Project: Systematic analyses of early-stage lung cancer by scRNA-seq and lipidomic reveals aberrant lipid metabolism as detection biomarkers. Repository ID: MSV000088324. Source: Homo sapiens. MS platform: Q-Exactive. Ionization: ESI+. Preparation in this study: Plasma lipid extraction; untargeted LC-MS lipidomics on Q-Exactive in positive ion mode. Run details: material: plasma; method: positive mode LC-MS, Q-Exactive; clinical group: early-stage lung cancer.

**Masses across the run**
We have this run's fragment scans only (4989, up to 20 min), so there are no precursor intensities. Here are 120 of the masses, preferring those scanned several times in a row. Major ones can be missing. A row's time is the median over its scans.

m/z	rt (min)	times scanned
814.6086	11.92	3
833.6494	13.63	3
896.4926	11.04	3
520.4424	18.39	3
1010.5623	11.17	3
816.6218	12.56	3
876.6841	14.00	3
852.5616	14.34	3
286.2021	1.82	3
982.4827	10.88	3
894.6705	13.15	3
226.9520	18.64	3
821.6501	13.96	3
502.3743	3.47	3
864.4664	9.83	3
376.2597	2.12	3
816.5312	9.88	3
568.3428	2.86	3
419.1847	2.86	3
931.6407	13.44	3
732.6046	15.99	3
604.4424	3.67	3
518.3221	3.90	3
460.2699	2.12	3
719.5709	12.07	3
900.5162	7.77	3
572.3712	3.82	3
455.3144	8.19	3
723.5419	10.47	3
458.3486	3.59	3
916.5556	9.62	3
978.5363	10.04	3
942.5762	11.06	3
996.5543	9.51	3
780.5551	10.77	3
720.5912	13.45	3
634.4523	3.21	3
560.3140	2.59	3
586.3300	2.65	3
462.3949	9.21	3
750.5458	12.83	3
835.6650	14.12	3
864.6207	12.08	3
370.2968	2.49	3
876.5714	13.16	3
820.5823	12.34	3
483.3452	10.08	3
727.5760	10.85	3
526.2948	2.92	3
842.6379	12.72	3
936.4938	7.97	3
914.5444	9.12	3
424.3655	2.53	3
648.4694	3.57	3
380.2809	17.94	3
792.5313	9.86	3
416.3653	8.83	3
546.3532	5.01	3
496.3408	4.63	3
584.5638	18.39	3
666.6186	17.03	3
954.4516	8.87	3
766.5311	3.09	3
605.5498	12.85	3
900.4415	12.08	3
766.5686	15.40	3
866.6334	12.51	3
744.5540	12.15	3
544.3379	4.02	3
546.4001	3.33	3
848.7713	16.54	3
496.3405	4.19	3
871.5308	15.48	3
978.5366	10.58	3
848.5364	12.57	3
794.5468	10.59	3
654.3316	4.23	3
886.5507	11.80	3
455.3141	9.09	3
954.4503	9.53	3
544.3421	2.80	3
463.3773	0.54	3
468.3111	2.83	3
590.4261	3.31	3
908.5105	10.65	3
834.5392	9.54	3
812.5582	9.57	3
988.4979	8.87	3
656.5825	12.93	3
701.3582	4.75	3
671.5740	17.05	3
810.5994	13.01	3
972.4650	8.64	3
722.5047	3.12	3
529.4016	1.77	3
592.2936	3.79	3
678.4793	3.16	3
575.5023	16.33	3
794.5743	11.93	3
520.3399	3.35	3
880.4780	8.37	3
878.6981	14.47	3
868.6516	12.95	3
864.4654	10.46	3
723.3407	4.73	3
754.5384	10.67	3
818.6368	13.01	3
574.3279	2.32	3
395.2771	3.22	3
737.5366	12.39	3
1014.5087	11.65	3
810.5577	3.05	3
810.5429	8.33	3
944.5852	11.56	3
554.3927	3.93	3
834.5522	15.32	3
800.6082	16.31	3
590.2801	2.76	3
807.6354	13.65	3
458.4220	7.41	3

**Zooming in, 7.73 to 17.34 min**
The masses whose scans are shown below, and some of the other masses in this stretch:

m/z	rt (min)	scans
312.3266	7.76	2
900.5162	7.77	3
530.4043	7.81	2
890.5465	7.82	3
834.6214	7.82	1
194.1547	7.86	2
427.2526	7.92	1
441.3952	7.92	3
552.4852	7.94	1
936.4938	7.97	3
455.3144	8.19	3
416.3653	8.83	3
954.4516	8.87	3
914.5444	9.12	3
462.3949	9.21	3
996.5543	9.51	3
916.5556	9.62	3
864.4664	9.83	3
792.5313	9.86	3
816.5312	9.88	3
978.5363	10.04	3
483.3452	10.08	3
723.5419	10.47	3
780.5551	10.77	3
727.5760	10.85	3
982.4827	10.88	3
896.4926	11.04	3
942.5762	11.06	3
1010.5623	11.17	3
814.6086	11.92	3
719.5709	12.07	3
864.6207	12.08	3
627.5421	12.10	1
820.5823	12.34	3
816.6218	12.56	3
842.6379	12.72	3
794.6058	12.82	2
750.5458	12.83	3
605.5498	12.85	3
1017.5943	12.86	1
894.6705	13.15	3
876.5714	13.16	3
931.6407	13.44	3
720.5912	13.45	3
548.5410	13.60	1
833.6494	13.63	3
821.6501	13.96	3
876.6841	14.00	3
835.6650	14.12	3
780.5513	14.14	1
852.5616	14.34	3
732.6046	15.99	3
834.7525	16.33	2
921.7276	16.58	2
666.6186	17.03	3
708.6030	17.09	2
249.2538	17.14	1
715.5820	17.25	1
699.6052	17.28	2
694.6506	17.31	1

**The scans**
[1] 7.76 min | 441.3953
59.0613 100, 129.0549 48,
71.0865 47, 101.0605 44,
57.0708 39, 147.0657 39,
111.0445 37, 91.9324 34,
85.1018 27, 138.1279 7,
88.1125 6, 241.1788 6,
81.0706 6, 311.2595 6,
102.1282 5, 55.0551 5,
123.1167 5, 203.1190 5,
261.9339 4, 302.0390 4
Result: C27H53O4+; most likely C27H52O4 as [M+H]+. No structure assigned. (p = 0.89). Likely class: Fatty Acyls.
Candidates for C27H52O4 [M+H]+, with the chance of each: CCCCCCCCCCCCCOC(=O)CCCCC(=O)OCCCCCCCC (in silico), p=0.14 | none of these, p=0.86
Assigned peaks: 55.0551 C4H7+ | 57.0708 C4H9+ | 71.0865 C5H11+ | 81.0706 C6H9+ | 85.1018 C6H13+ | 101.0605 C5H9O2+ | 111.0445 C6H7O2+ | 123.1167 C9H15+ | 129.0549 C6H9O3+ | 147.0657 C6H11O4+ | 311.2595 C19H35O3+

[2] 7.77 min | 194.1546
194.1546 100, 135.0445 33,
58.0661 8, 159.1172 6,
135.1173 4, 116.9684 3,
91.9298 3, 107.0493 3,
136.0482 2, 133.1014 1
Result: C12H20NO+; most likely C12H19NO as [M+H]+. No structure assigned.

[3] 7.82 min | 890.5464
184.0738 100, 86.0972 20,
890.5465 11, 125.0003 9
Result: Ion formula probably C47H82NNaO11P+. This ion alone may not settle the call. (p = 0.62).
Assigned peaks: 86.0972 C5H12N+ | 890.5465 precursor

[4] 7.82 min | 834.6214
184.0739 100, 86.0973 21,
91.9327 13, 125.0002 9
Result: Tentatively the lipid PC 37:1;O2 (C45H88NO10P, [M+H]+). (p = 0.50).
Assigned peaks: 86.0973 C5H12N+ | 125.0002 C2H6O4P+ | 184.0739 C5H15NO4P+

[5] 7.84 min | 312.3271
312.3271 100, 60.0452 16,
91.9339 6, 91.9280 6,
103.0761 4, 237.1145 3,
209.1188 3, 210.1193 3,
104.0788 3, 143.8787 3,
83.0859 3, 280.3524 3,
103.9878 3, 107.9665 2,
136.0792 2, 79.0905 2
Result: Ion formula probably C20H42NO+. This scan alone may not settle the call.

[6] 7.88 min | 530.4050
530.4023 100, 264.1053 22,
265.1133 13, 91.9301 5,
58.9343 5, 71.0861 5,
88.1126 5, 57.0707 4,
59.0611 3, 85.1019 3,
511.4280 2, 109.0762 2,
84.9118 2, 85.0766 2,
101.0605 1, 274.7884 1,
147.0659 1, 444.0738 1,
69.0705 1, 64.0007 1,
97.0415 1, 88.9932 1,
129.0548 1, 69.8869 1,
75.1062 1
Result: Fragments with one fitting formula: 109.0762 C6H9N2+, 88.1126 C5H14N+, 85.1019 C6H13+, 85.0766 C4H9N2+, 71.0861 C5H11+, 69.0705 C5H9+, 59.0611 C2H7N2+, 57.0707 C4H9+.

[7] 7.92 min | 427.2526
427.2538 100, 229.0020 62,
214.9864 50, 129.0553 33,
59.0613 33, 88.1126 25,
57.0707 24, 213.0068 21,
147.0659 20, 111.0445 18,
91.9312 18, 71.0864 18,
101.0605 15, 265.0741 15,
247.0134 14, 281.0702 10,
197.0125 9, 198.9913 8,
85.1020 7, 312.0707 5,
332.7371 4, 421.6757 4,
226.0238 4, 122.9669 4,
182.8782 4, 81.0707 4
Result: Fragments with one fitting formula: 88.1126 C5H14N+, 85.1020 C6H13+, 81.0707 C6H9+, 71.0864 C5H11+, 59.0613 C2H7N2+, 57.0707 C4H9+.

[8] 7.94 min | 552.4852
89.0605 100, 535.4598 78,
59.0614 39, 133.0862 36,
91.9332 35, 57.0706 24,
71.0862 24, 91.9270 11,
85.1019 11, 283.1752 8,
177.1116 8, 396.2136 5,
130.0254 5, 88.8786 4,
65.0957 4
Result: [M+NH4]+ of C30H62O7; a weak lead is CCCCCCCCCCCCCCCCCCOCCOCCOCCOCCOCCOCCO or something close to it. (p = 0.63). Likely class: Organooxygen compounds.
Assigned peaks: 57.0706 C4H9+ | 71.0862 C5H11+ | 85.1019 C6H13+ | 283.1752 C12H27O7+ | 535.4598 C30H63O7+ (loss of NH3)

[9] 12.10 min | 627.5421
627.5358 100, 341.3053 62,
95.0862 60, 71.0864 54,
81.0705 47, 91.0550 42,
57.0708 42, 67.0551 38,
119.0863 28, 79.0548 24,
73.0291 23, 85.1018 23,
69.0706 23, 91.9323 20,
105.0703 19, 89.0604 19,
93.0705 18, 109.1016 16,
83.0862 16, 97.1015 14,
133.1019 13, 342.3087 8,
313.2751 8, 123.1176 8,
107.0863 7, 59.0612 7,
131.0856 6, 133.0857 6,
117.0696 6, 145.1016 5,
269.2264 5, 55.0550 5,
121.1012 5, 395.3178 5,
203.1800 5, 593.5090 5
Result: Fragments with one fitting formula: 145.1016 C11H13+, 133.1019 C10H13+, 123.1176 C9H15+, 119.0863 C9H11+, 109.1016 C8H13+, 107.0863 C8H11+, 105.0703 C8H9+, 97.1015 C7H13+, 95.0862 C7H11+, 93.0705 C7H9+, 91.0550 C7H7+, 89.0604 C4H9O2+, 85.1018 C6H13+, 83.0862 C6H11+, 81.0705 C6H9+, 79.0548 C6H7+, 73.0291 C3H5O2+, 71.0864 C5H11+, 69.0706 C5H9+, 67.0551 C5H7+, 59.0612 C2H7N2+, 57.0708 C4H9+, 55.0550 C4H7+.

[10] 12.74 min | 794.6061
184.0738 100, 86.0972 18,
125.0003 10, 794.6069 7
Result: C46H85NO7P+; most likely C46H84NO7P as [M+H]+. No structure assigned. (p = 0.96). Likely class: Glycerophospholipids.
Assigned peaks: 86.0972 C5H12N+ | 125.0003 C2H6O4P+ | 184.0738 C5H15NO4P+ | 794.6069 precursor

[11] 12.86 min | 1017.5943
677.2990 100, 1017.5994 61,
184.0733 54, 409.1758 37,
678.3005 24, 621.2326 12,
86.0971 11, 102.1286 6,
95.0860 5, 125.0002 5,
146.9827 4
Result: Fragments with one fitting formula: 102.1286 C6H16N+, 86.0971 C5H12N+.

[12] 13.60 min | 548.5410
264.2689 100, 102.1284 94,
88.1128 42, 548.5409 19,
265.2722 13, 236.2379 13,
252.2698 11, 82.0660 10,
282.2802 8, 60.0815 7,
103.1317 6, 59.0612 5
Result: Lipid: Cer 18:1;O2/18:0 (C36H71NO3, [M+H-H2O]+). Double-bond positions are not determined.
Assigned peaks: 82.0660 C5H8N+ | 88.1128 C5H14N+ | 102.1284 C6H16N+ | 236.2379 C16H30N+ | 252.2698 C17H34N+ | 264.2689 C18H34N+ | 282.2802 C18H36NO+ | 548.5409 precursor

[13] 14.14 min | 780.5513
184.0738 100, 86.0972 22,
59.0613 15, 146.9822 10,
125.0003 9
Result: The ion is C44H79NO8P+. (p = 1.00). Likely class: Glycerophospholipids.
Assigned peaks: 86.0972 C5H12N+ | 125.0003 C2H6O4P+ | 184.0738 C5H15NO4P+

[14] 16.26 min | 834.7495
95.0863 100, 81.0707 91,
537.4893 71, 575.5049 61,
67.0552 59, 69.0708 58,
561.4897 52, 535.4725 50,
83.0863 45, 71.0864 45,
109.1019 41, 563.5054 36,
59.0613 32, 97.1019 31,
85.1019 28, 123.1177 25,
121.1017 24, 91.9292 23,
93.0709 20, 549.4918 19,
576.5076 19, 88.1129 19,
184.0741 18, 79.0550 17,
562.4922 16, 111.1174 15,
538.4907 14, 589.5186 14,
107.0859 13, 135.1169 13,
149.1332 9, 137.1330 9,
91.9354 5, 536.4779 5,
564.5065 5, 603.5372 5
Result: Ion formula probably C52H100NO6+.
Assigned peaks: 67.0552 C5H7+ | 69.0708 C5H9+ | 71.0864 C5H11+ | 79.0550 C6H7+ | 81.0707 C6H9+ | 83.0863 C6H11+ | 85.1019 C6H13+ | 93.0709 C7H9+ | 95.0863 C7H11+ | 97.1019 C7H13+ | 107.0859 C8H11+ | 109.1019 C8H13+ | 111.1174 C8H15+ | 121.1017 C9H13+ | 123.1177 C9H15+ | 135.1169 C10H15+ | 137.1330 C10H17+ | 149.1332 C11H17+ | 535.4725 C34H63O4+ | 537.4893 C34H65O4+ | 549.4918 C35H65O4+ | 561.4897 C36H65O4+ | 563.5054 C36H67O4+ | 575.5049 C37H67O4+ | 589.5186 C38H69O4+ | 603.5372 C39H71O4+

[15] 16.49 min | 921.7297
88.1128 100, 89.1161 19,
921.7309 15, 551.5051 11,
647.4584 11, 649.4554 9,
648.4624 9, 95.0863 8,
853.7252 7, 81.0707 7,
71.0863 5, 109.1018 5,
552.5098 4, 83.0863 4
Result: Fragments with one fitting formula: 95.0863 C7H11+, 88.1128 C5H14N+, 81.0707 C6H9+, 71.0863 C5H11+.

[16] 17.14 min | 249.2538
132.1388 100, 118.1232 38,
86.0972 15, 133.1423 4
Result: Fragments with one fitting formula: 132.1388 C7H18NO+, 118.1232 C6H16NO+.

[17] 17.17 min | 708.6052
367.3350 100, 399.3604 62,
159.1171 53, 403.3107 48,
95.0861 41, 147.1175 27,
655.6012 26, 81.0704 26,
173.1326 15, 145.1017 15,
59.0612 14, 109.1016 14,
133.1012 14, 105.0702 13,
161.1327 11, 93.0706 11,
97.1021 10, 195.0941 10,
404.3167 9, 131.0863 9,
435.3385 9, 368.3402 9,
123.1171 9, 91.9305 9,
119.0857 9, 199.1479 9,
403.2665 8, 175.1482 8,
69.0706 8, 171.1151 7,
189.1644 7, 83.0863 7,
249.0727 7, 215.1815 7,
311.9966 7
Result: C44H83ClNO3+; most likely C44H79ClO3 as [M+NH4]+. No structure assigned.

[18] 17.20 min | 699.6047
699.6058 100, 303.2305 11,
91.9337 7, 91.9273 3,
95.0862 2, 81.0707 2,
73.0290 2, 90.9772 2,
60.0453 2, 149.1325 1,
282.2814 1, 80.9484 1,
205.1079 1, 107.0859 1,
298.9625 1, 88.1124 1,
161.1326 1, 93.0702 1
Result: C47H80NaO2+; most likely C47H80O2 as [M+Na]+. No structure assigned. (p = 0.98). Likely class: Steroids and steroid derivatives.
Assigned peaks: 73.0290 C3H5O2+ | 81.0707 C6H9+ | 93.0702 C7H9+ | 95.0862 C7H11+ | 107.0859 C8H11+ | 149.1325 C11H17+ | 161.1326 C12H17+ | 303.2305 C18H32NaO2+ | 699.6058 precursor

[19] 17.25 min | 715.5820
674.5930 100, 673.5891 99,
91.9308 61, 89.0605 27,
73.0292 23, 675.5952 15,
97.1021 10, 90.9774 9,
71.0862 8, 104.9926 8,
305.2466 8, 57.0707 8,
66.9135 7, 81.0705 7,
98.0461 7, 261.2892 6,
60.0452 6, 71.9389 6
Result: Comes out with scan 18, and the two masses fit one molecule, C47H80O2, as [M+Na]+ there and [M+K]+ here. That would make the ion C47H80KO2+.

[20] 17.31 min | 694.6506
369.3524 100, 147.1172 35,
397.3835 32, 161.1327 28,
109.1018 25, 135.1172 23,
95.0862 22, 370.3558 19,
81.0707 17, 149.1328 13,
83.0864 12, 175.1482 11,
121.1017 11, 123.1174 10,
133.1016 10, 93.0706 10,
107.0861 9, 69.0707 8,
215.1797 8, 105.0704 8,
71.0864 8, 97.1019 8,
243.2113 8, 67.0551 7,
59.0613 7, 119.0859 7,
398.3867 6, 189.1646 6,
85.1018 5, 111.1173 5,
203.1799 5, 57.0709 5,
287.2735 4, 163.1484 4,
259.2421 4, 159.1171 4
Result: Comes out with scan 18, and together they fit one molecule, C47H80O2, as [M+Na]+ there and [M+NH4]+ here. Level 3: CE 20:2 | C47H80O2 | [M+NH4]+. The chain is known only by its carbons and double bonds.
Assigned peaks: 57.0709 C4H9+ | 67.0551 C5H7+ | 69.0707 C5H9+ | 71.0864 C5H11+ | 81.0707 C6H9+ | 83.0864 C6H11+ | 85.1018 C6H13+ | 93.0706 C7H9+ | 95.0862 C7H11+ | 97.1019 C7H13+ | 105.0704 C8H9+ | 107.0861 C8H11+ | 109.1018 C8H13+ | 111.1173 C8H15+ | 119.0859 C9H11+ | 121.1017 C9H13+ | 123.1174 C9H15+ | 133.1016 C10H13+ | 135.1172 C10H15+ | 147.1172 C11H15+ | 149.1328 C11H17+ | 159.1171 C12H15+ | 161.1327 C12H17+ | 163.1484 C12H19+ | 175.1482 C13H19+ | 189.1646 C14H21+ | 203.1799 C15H23+ | 215.1797 C16H23+ | 243.2113 C18H27+ | 259.2421 C19H31+ | 287.2735 C21H35+ | 369.3524 C27H45+ | 397.3835 C29H49+

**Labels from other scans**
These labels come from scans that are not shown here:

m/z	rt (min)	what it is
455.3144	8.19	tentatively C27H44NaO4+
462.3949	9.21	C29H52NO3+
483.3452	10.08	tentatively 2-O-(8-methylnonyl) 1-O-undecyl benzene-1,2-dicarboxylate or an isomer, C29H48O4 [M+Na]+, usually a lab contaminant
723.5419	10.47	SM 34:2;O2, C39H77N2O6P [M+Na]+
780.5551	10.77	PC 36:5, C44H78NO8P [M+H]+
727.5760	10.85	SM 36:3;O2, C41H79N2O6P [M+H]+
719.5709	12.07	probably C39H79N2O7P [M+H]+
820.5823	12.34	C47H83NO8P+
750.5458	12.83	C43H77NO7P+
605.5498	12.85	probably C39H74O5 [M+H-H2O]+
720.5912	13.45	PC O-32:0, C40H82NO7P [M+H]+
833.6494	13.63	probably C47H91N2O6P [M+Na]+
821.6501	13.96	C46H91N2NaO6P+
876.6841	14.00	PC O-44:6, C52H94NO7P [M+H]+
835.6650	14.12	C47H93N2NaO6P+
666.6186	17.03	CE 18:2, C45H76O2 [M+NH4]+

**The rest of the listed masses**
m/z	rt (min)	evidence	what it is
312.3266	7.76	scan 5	tentatively C20H42NO+
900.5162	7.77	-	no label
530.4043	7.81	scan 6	no label
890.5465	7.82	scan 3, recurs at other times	tentatively C47H82NNaO11P+ (perhaps background, or a peak's tail)
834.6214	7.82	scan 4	tentatively PC 37:1;O2, C45H88NO10P [M+H]+
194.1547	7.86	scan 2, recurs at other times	probably C12H19NO [M+H]+ (perhaps background, or a peak's tail)
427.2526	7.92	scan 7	no label
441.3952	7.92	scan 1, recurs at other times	probably C27H52O4 [M+H]+ (perhaps background, or a peak's tail)
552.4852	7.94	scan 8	tentatively CCCCCCCCCCCCCCCCCCOCCOCCOCCOCCOCCOCCO or an isomer, C30H62O7 [M+NH4]+, usually a lab contaminant
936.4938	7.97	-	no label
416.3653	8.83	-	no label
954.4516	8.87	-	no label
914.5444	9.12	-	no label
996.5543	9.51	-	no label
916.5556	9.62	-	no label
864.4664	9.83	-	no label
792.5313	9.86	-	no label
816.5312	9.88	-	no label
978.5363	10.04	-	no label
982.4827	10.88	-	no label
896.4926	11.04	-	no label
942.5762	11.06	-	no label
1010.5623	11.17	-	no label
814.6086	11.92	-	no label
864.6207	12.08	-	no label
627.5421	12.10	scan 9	no label
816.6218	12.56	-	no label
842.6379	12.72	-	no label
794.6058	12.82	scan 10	probably C46H84NO7P [M+H]+
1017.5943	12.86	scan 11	no label
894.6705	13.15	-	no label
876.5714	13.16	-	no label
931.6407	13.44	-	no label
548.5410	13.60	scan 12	Cer 18:1;O2/18:0, C36H71NO3 [M+H-H2O]+
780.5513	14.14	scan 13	C44H79NO8P+
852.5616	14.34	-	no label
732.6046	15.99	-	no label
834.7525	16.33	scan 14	tentatively C52H100NO6+
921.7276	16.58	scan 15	no label
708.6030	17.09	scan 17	probably C44H79ClO3 [M+NH4]+
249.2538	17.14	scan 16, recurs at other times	no label (perhaps background, or a peak's tail)
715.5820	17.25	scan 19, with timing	probably [M+K]+ of the molecule that gives 694.6506 (CE 20:2)
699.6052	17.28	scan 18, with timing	probably [M+Na]+ of the molecule that gives 694.6506 (CE 20:2)
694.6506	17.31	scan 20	CE 20:2, C47H80O2 [M+NH4]+

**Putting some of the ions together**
- At 17.31 min, 3 masses probably come from one molecule, CE 20:2 (C47H80O2): 694.6506 [M+NH4]+, 699.6052 [M+Na]+ and 715.5820 [M+K]+.